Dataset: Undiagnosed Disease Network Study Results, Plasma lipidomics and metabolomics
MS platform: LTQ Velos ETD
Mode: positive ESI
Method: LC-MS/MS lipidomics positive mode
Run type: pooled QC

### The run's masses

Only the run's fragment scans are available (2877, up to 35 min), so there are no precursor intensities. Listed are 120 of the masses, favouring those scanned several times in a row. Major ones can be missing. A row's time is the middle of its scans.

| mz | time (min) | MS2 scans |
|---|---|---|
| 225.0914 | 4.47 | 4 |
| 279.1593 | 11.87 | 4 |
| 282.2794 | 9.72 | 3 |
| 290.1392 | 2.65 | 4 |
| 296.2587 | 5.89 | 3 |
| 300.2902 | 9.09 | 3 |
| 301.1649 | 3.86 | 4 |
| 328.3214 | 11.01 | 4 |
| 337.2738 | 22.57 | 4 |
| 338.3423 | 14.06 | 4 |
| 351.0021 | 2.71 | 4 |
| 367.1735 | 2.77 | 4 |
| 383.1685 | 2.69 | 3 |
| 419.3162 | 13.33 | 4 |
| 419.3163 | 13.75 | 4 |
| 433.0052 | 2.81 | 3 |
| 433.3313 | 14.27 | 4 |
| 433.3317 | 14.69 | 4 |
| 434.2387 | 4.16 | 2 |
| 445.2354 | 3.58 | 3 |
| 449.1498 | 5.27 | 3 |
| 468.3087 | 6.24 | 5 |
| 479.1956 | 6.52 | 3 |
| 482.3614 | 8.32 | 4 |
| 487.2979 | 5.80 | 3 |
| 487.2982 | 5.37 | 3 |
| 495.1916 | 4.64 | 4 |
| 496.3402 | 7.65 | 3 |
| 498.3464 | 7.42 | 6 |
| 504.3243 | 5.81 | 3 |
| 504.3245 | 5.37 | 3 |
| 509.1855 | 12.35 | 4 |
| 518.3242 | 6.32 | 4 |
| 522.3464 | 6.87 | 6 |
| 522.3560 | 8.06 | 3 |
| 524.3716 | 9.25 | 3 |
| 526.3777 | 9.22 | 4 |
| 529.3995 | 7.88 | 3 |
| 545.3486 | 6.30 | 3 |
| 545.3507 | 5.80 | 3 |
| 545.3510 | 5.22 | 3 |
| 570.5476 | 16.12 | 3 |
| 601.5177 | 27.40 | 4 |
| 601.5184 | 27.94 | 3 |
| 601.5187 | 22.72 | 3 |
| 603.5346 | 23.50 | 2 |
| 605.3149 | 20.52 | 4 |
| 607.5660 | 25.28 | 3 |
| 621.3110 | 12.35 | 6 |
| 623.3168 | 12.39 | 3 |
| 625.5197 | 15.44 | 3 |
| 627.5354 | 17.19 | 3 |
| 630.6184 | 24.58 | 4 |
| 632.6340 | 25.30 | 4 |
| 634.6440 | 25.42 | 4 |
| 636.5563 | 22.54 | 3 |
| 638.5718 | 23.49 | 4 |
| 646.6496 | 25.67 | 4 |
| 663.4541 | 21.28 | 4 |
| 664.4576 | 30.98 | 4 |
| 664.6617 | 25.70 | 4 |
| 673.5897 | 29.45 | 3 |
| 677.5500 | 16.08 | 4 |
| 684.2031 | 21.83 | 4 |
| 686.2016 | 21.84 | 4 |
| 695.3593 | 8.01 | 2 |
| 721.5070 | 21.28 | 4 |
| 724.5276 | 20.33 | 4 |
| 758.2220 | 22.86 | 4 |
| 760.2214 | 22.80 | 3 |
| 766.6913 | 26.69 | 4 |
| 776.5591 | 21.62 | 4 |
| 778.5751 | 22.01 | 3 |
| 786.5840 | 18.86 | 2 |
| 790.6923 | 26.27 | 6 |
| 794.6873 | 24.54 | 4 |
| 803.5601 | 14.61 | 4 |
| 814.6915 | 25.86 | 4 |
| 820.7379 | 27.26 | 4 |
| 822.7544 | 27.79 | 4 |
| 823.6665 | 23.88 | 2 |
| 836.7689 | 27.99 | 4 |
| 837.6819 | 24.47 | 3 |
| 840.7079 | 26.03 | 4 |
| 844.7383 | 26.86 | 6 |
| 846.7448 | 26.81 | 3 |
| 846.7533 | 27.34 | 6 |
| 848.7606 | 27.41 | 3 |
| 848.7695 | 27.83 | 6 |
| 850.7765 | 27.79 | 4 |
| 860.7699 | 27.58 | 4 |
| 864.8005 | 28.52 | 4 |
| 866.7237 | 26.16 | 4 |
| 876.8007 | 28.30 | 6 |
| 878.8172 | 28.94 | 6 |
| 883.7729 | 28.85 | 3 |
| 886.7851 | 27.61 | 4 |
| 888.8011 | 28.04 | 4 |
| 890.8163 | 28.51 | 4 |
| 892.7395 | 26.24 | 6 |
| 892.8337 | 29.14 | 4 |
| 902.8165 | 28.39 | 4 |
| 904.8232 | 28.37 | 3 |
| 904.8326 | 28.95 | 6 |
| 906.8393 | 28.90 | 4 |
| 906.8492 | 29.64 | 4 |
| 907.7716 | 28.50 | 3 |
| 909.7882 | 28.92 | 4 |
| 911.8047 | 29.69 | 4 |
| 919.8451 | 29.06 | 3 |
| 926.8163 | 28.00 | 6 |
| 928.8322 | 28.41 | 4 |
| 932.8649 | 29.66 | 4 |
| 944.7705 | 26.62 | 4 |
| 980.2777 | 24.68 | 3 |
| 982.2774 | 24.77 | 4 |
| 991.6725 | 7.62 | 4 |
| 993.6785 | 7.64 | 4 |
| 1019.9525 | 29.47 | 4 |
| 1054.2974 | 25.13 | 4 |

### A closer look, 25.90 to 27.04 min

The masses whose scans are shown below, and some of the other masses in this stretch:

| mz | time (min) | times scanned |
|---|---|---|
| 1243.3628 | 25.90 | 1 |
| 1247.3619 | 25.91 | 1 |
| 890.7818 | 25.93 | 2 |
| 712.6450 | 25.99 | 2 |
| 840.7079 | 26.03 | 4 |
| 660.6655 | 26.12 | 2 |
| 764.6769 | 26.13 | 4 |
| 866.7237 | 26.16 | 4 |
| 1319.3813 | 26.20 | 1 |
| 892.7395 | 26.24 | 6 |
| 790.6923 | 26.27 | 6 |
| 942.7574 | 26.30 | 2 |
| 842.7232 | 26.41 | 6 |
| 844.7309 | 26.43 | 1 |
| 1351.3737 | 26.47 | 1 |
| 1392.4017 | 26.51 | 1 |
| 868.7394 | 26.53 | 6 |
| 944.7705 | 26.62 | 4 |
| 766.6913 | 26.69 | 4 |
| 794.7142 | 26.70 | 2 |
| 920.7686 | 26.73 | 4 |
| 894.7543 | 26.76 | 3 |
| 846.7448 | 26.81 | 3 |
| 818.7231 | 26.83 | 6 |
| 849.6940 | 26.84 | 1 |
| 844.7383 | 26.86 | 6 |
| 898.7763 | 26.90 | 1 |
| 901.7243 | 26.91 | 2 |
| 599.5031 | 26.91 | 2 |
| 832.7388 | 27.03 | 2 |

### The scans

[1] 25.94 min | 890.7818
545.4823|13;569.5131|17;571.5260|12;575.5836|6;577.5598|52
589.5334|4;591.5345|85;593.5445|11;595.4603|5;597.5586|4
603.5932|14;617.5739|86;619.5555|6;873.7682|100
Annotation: Best ion formula, uncertain: C55H104NO7+. Class: Glycerolipids. A better scan would help confirm this.
Peak formulas, by exact mass: m/z 617.5739 C37H77O6+; m/z 591.5345 C38H71O4+; m/z 569.5131 C35H69O5+; m/z 545.4823 C35H63NO3+•

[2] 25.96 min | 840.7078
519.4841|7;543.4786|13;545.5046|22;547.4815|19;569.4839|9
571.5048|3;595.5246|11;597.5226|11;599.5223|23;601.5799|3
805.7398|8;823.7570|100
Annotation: Best ion formula, uncertain: C53H94NO6+. A better scan would help confirm this. Some main peaks are unassigned, so the spectrum may be mixed.

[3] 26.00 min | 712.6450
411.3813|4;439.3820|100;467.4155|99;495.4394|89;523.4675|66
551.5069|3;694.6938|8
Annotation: Composition C43H86NO6+; not identified further. A better scan would help confirm this.

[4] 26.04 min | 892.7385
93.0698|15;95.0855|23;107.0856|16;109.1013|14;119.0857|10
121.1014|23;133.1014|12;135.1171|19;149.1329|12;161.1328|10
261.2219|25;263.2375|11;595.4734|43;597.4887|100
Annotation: Lipid: TG 54:8 (C57H94O6, [M+NH4]+).
Peak formulas, by exact mass: m/z 597.4887 C39H65O4+; m/z 595.4734 C39H63O4+; m/z 263.2375 C18H31O+; m/z 261.2219 C18H29O+; m/z 161.1328 C12H17+; m/z 149.1329 C11H17+; m/z 135.1171 C10H15+; m/z 133.1014 C10H13+; m/z 121.1014 C9H13+; m/z 119.0857 C9H11+; m/z 109.1013 C8H13+; m/z 107.0856 C8H11+; m/z 95.0855 C7H11+; m/z 93.0698 C7H9+

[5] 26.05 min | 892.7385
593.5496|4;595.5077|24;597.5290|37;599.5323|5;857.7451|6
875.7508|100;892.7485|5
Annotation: Best ion formula, uncertain: C57H98NO6+. Some main peaks are unassigned, so the spectrum may be mixed.

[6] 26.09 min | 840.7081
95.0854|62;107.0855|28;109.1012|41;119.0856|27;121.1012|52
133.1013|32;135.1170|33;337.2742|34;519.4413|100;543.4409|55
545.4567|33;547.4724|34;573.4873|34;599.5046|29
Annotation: triacylglycerol; TG 50:6; C53H90O6; [M+NH4]+.
Peak formulas, by exact mass: m/z 599.5046 C39H67O4+; m/z 573.4873 C37H65O4+; m/z 547.4724 C35H63O4+; m/z 545.4567 C35H61O4+; m/z 543.4409 C35H59O4+; m/z 519.4413 C33H59O4+; m/z 337.2742 C21H37O3+; m/z 135.1170 C10H15+; m/z 133.1013 C10H13+; m/z 121.1012 C9H13+; m/z 119.0856 C9H11+; m/z 109.1012 C8H13+; m/z 107.0855 C8H11+; m/z 95.0854 C7H11+

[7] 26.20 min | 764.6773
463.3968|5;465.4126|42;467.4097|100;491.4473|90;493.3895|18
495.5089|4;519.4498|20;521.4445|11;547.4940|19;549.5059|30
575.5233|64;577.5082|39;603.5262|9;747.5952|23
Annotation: Composition C47H90NO6+; not identified further. Class: Glycerolipids.
Peak formulas, by exact mass: m/z 577.5082 C36H67NO4+•; m/z 575.5233 C34H71O6+; m/z 547.4940 C32H67O6+; m/z 521.4445 C32H59NO4+•; m/z 493.3895 C30H53O5+; m/z 491.4473 C32H59O3+; m/z 467.4097 C29H55O4+

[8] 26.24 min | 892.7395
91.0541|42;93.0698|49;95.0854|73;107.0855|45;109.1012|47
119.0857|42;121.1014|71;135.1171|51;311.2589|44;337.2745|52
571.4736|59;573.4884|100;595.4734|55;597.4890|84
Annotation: Level 3: TG 54:8 | C57H94O6 | [M+NH4]+.
Peak formulas, by exact mass: m/z 597.4890 C39H65O4+; m/z 595.4734 C39H63O4+; m/z 573.4884 C37H65O4+; m/z 571.4736 C37H63O4+; m/z 337.2745 C21H37O3+; m/z 311.2589 C19H35O3+; m/z 135.1171 C10H15+; m/z 121.1014 C9H13+; m/z 119.0857 C9H11+; m/z 109.1012 C8H13+; m/z 107.0855 C8H11+; m/z 95.0854 C7H11+; m/z 93.0698 C7H9+; m/z 91.0541 C7H7+

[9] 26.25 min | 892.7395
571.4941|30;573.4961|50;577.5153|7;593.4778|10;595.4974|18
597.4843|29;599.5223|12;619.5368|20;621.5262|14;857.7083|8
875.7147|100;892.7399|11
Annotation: Composition C57H98NO6+; not identified further. Class: Glycerolipids.
Peak formulas, by exact mass: m/z 892.7399 C57H98NO6+ (precursor); m/z 875.7147 C57H95O6+ loss of NH3; m/z 621.5262 C42H69O3+; m/z 595.4974 C39H65NO3+•; m/z 593.4778 C36H65O6+; m/z 571.4941 C34H67O6+

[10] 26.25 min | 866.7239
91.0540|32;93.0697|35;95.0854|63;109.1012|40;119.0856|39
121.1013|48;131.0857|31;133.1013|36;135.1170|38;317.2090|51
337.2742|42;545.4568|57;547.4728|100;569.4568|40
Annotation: Level 3: TG 52:7 | C55H92O6 | [M+NH4]+.
Peak formulas, by exact mass: m/z 569.4568 C37H61O4+; m/z 547.4728 C35H63O4+; m/z 545.4568 C35H61O4+; m/z 337.2742 C21H37O3+; m/z 135.1170 C10H15+; m/z 133.1013 C10H13+; m/z 131.0857 C10H11+; m/z 121.1013 C9H13+; m/z 119.0856 C9H11+; m/z 109.1012 C8H13+; m/z 95.0854 C7H11+; m/z 93.0697 C7H9+; m/z 91.0540 C7H7+

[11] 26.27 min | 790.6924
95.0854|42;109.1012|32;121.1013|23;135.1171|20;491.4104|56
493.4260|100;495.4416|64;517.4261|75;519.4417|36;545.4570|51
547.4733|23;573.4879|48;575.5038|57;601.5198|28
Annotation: triacylglycerol; TG 46:3; C49H88O6; [M+NH4]+.
Peak formulas, by exact mass: m/z 601.5198 C39H69O4+; m/z 575.5038 C37H67O4+; m/z 573.4879 C37H65O4+; m/z 547.4733 C35H63O4+; m/z 545.4570 C35H61O4+; m/z 519.4417 C33H59O4+; m/z 517.4261 C33H57O4+; m/z 495.4416 C31H59O4+; m/z 493.4260 C31H57O4+; m/z 491.4104 C31H55O4+; m/z 135.1171 C10H15+; m/z 121.1013 C9H13+; m/z 109.1012 C8H13+; m/z 95.0854 C7H11+

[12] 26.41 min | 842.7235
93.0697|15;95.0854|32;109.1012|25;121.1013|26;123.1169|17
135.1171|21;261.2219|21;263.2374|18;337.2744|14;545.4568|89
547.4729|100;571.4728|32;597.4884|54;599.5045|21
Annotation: Level 3: TG 50:5 | C53H92O6 | [M+NH4]+.
Peak formulas, by exact mass: m/z 599.5045 C39H67O4+; m/z 597.4884 C39H65O4+; m/z 571.4728 C37H63O4+; m/z 547.4729 C35H63O4+; m/z 545.4568 C35H61O4+; m/z 337.2744 C21H37O3+; m/z 263.2374 C18H31O+; m/z 261.2219 C18H29O+; m/z 135.1171 C10H15+; m/z 123.1169 C9H15+; m/z 121.1013 C9H13+; m/z 109.1012 C8H13+; m/z 95.0854 C7H11+; m/z 93.0697 C7H9+

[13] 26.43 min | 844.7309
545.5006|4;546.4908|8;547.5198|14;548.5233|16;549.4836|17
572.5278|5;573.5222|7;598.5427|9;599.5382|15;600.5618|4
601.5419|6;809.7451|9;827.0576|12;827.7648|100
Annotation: Composition C53H96NO6+; not identified further. The selected precursor is its M+2 isotope peak.

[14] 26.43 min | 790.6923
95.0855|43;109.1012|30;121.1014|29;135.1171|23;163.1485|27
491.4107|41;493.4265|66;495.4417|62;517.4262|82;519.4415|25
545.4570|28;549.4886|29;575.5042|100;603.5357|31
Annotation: [M+NH4]+ of TG 46:3, C49H88O6 (rule-based lipid annotation).
Peak formulas, by exact mass: m/z 603.5357 C39H71O4+; m/z 575.5042 C37H67O4+; m/z 549.4886 C35H65O4+; m/z 545.4570 C35H61O4+; m/z 519.4415 C33H59O4+; m/z 517.4262 C33H57O4+; m/z 495.4417 C31H59O4+; m/z 493.4265 C31H57O4+; m/z 491.4107 C31H55O4+; m/z 163.1485 C12H19+; m/z 135.1171 C10H15+; m/z 121.1014 C9H13+; m/z 109.1012 C8H13+; m/z 95.0855 C7H11+

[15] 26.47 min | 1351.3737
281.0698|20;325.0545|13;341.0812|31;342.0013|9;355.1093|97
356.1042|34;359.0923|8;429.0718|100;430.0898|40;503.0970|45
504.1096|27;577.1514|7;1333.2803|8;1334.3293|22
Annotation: Likely siloxane background ion. A better scan would help confirm this.

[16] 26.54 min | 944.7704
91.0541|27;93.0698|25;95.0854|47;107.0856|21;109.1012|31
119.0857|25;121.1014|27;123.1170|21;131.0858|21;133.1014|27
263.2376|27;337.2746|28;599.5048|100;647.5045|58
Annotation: [M+NH4]+ of TG 58:10, C61H98O6 (rule-based lipid annotation).
Peak formulas, by exact mass: m/z 647.5045 C43H67O4+; m/z 599.5048 C39H67O4+; m/z 337.2746 C21H37O3+; m/z 263.2376 C18H31O+; m/z 133.1014 C10H13+; m/z 131.0858 C10H11+; m/z 123.1170 C9H15+; m/z 121.1014 C9H13+; m/z 119.0857 C9H11+; m/z 109.1012 C8H13+; m/z 107.0856 C8H11+; m/z 95.0854 C7H11+; m/z 93.0698 C7H9+; m/z 91.0541 C7H7+

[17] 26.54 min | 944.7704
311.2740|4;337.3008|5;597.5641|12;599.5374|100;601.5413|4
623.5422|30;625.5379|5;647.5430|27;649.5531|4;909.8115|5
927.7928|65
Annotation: Best ion formula, uncertain: C61H102NO6+. A better scan would help confirm this.

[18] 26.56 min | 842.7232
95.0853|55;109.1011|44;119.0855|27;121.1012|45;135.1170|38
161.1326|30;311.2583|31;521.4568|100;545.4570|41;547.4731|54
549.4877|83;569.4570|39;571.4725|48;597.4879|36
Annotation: [M+NH4]+ of TG 50:5, C53H92O6 (rule-based lipid annotation). Only the total of carbons and double bonds is known.
Peak formulas, by exact mass: m/z 597.4879 C39H65O4+; m/z 571.4725 C37H63O4+; m/z 569.4570 C37H61O4+; m/z 549.4877 C35H65O4+; m/z 547.4731 C35H63O4+; m/z 545.4570 C35H61O4+; m/z 521.4568 C33H61O4+; m/z 311.2583 C19H35O3+; m/z 161.1326 C12H17+; m/z 135.1170 C10H15+; m/z 121.1012 C9H13+; m/z 119.0855 C9H11+; m/z 109.1011 C8H13+; m/z 95.0853 C7H11+

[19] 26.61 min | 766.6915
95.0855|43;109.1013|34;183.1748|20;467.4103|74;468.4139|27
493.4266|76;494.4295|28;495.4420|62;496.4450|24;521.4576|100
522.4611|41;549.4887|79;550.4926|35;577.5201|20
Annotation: Lipid: TG 44:1 (C47H88O6, [M+NH4]+). Only the total of carbons and double bonds is known.
Peak formulas, by exact mass: m/z 577.5201 C37H69O4+; m/z 549.4887 C35H65O4+; m/z 521.4576 C33H61O4+; m/z 495.4420 C31H59O4+; m/z 493.4266 C31H57O4+; m/z 467.4103 C29H55O4+; m/z 183.1748 C12H23O+; m/z 109.1013 C8H13+; m/z 95.0855 C7H11+

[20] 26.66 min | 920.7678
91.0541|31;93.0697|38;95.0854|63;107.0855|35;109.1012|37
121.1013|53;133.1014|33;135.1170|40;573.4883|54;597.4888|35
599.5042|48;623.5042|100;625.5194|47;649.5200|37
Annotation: [M+NH4]+ of TG 56:8, C59H98O6 (rule-based lipid annotation). Sum composition; the individual chains are not resolved.
Peak formulas, by exact mass: m/z 649.5200 C43H69O4+; m/z 625.5194 C41H69O4+; m/z 623.5042 C41H67O4+; m/z 599.5042 C39H67O4+; m/z 597.4888 C39H65O4+; m/z 573.4883 C37H65O4+; m/z 135.1170 C10H15+; m/z 133.1014 C10H13+; m/z 121.1013 C9H13+; m/z 109.1012 C8H13+; m/z 107.0855 C8H11+; m/z 95.0854 C7H11+; m/z 93.0697 C7H9+; m/z 91.0541 C7H7+

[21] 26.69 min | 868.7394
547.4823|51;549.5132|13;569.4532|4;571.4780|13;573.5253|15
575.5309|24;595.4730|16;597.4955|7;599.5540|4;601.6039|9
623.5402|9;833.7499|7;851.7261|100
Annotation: Best ion formula, uncertain: C55H98NO6+.

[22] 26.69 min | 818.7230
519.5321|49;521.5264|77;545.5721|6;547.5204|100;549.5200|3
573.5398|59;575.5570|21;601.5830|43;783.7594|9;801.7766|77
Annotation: Composition C51H96NO6+; not identified further. A better scan would help confirm this.

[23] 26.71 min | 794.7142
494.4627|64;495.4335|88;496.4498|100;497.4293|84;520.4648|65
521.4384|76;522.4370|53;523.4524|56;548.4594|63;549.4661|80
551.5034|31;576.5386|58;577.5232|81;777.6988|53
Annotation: Best ion formula, uncertain: C49H94NO6+. The selected precursor is its M+2 isotope peak.

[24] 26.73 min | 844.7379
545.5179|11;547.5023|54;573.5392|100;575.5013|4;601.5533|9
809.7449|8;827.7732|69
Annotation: Best ion formula, uncertain: C53H98NO6+. A better scan would help confirm this. Some main peaks are unassigned, so the spectrum may be mixed.

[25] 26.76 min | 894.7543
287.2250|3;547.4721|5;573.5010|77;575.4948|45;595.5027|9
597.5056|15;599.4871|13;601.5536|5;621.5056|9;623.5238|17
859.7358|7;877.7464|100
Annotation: Best ion formula, uncertain: C57H100NO6+.

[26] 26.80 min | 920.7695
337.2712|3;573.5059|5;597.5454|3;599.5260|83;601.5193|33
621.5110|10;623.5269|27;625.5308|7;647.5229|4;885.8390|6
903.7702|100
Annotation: Best ion formula, uncertain: C59H102NO6+.
Peak formulas, by exact mass: m/z 903.7702 C59H101NO5+•; m/z 623.5269 C38H71O6+; m/z 621.5110 C38H69O6+; m/z 601.5193 C39H69O4+; m/z 599.5260 C36H71O6+; m/z 573.5059 C41H65O+

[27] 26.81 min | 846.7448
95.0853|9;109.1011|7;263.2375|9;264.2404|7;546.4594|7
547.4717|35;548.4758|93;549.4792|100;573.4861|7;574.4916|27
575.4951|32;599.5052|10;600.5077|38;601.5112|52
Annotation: Composition C53H98NO6+; not identified further. The selected precursor is its M+2 isotope peak.

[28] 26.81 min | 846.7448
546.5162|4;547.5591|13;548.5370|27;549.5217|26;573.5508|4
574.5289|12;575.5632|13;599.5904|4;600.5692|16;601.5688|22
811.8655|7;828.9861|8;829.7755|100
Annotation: Composition C53H98NO6+; not identified further. The selected precursor is its M+2 isotope peak.

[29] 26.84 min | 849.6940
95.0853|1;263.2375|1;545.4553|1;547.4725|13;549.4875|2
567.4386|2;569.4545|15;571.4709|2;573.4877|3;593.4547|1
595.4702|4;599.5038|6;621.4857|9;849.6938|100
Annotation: Best ion formula, uncertain: C53H94NaO6+.
Peak formulas, by exact mass: m/z 849.6938 C53H94NaO6+ (precursor); m/z 621.4857 C39H66NaO4+; m/z 593.4547 C37H62NaO4+; m/z 567.4386 C35H60NaO4+; m/z 263.2375 C18H31O+; m/z 95.0853 C7H11+

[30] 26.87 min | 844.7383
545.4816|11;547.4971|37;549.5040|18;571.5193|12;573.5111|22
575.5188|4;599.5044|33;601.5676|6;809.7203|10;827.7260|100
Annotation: Best ion formula, uncertain: C53H98NO6+.

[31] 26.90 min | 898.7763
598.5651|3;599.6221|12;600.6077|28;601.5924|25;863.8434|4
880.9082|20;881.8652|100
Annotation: Composition C57H102NO6+; not identified further. The selected precursor is its M+2 isotope peak.

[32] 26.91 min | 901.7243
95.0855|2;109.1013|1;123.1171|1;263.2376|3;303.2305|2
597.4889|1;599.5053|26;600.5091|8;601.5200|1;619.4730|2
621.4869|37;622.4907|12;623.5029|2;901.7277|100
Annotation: Best ion formula, uncertain: C57H98NaO6+.
Peak formulas, by exact mass: m/z 901.7277 C57H98NaO6+ (precursor); m/z 599.5053 C39H67O4+; m/z 303.2305 C18H32NaO2+; m/z 263.2376 C18H31O+; m/z 95.0855 C7H11+

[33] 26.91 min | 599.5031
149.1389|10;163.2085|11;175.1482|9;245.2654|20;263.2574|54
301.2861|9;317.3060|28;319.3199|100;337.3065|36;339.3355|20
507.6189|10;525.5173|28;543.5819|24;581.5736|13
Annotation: Best ion formula, uncertain: C39H67O4+.

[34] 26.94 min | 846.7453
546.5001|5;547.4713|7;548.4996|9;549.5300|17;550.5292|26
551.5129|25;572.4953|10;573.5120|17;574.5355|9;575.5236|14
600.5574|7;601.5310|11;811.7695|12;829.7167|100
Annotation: Best ion formula, uncertain: C53H98NO6+. The selected precursor is its M+2 isotope peak.

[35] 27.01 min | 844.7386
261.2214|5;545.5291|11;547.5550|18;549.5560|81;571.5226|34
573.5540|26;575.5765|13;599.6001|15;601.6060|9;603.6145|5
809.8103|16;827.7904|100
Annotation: Composition C53H98NO6+; not identified further. A better scan would help confirm this.

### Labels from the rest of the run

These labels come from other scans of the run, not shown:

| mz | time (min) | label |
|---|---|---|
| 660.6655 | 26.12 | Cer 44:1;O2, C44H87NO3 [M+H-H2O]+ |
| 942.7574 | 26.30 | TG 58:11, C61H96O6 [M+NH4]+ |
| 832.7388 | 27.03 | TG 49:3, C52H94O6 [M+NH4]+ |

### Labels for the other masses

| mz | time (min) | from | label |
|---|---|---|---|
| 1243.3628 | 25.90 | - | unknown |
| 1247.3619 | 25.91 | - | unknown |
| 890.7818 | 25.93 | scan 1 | tentatively C55H104NO7+ |
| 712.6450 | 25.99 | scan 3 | probably C43H86NO6+ |
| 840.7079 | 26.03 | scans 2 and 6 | TG 50:6, C53H90O6 [M+NH4]+ |
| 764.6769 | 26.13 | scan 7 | C47H90NO6+ |
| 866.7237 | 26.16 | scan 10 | TG 52:7, C55H92O6 [M+NH4]+ |
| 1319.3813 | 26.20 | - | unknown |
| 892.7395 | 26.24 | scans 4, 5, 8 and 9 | TG 54:8, C57H94O6 [M+NH4]+ |
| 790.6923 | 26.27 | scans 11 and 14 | TG 46:3, C49H88O6 [M+NH4]+ |
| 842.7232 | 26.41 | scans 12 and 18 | TG 50:5, C53H92O6 [M+NH4]+ |
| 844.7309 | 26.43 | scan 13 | perhaps an isotope peak of C53H96NO6+ |
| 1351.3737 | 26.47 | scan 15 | probably a siloxane background ion |
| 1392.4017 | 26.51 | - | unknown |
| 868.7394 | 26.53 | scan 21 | tentatively C55H98NO6+ |
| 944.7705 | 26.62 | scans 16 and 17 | TG 58:10, C61H98O6 [M+NH4]+ |
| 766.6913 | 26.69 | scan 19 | TG 44:1, C47H88O6 [M+NH4]+ |
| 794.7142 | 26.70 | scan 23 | perhaps an isotope peak of C49H94NO6+ |
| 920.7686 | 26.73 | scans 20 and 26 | TG 56:8, C59H98O6 [M+NH4]+ |
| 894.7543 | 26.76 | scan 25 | tentatively C57H100NO6+ |
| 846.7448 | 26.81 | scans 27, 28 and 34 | perhaps an isotope peak of C53H98NO6+ |
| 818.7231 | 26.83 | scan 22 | probably C51H96NO6+ |
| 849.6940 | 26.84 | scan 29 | tentatively C53H94NaO6+ |
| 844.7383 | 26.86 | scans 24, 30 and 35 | tentatively C53H98NO6+ (the spectrum may be mixed) |
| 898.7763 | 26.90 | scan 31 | perhaps an isotope peak of C57H102NO6+ |
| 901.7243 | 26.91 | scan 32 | tentatively C57H98NaO6+ |
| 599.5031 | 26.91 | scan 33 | tentatively C39H67O4+ |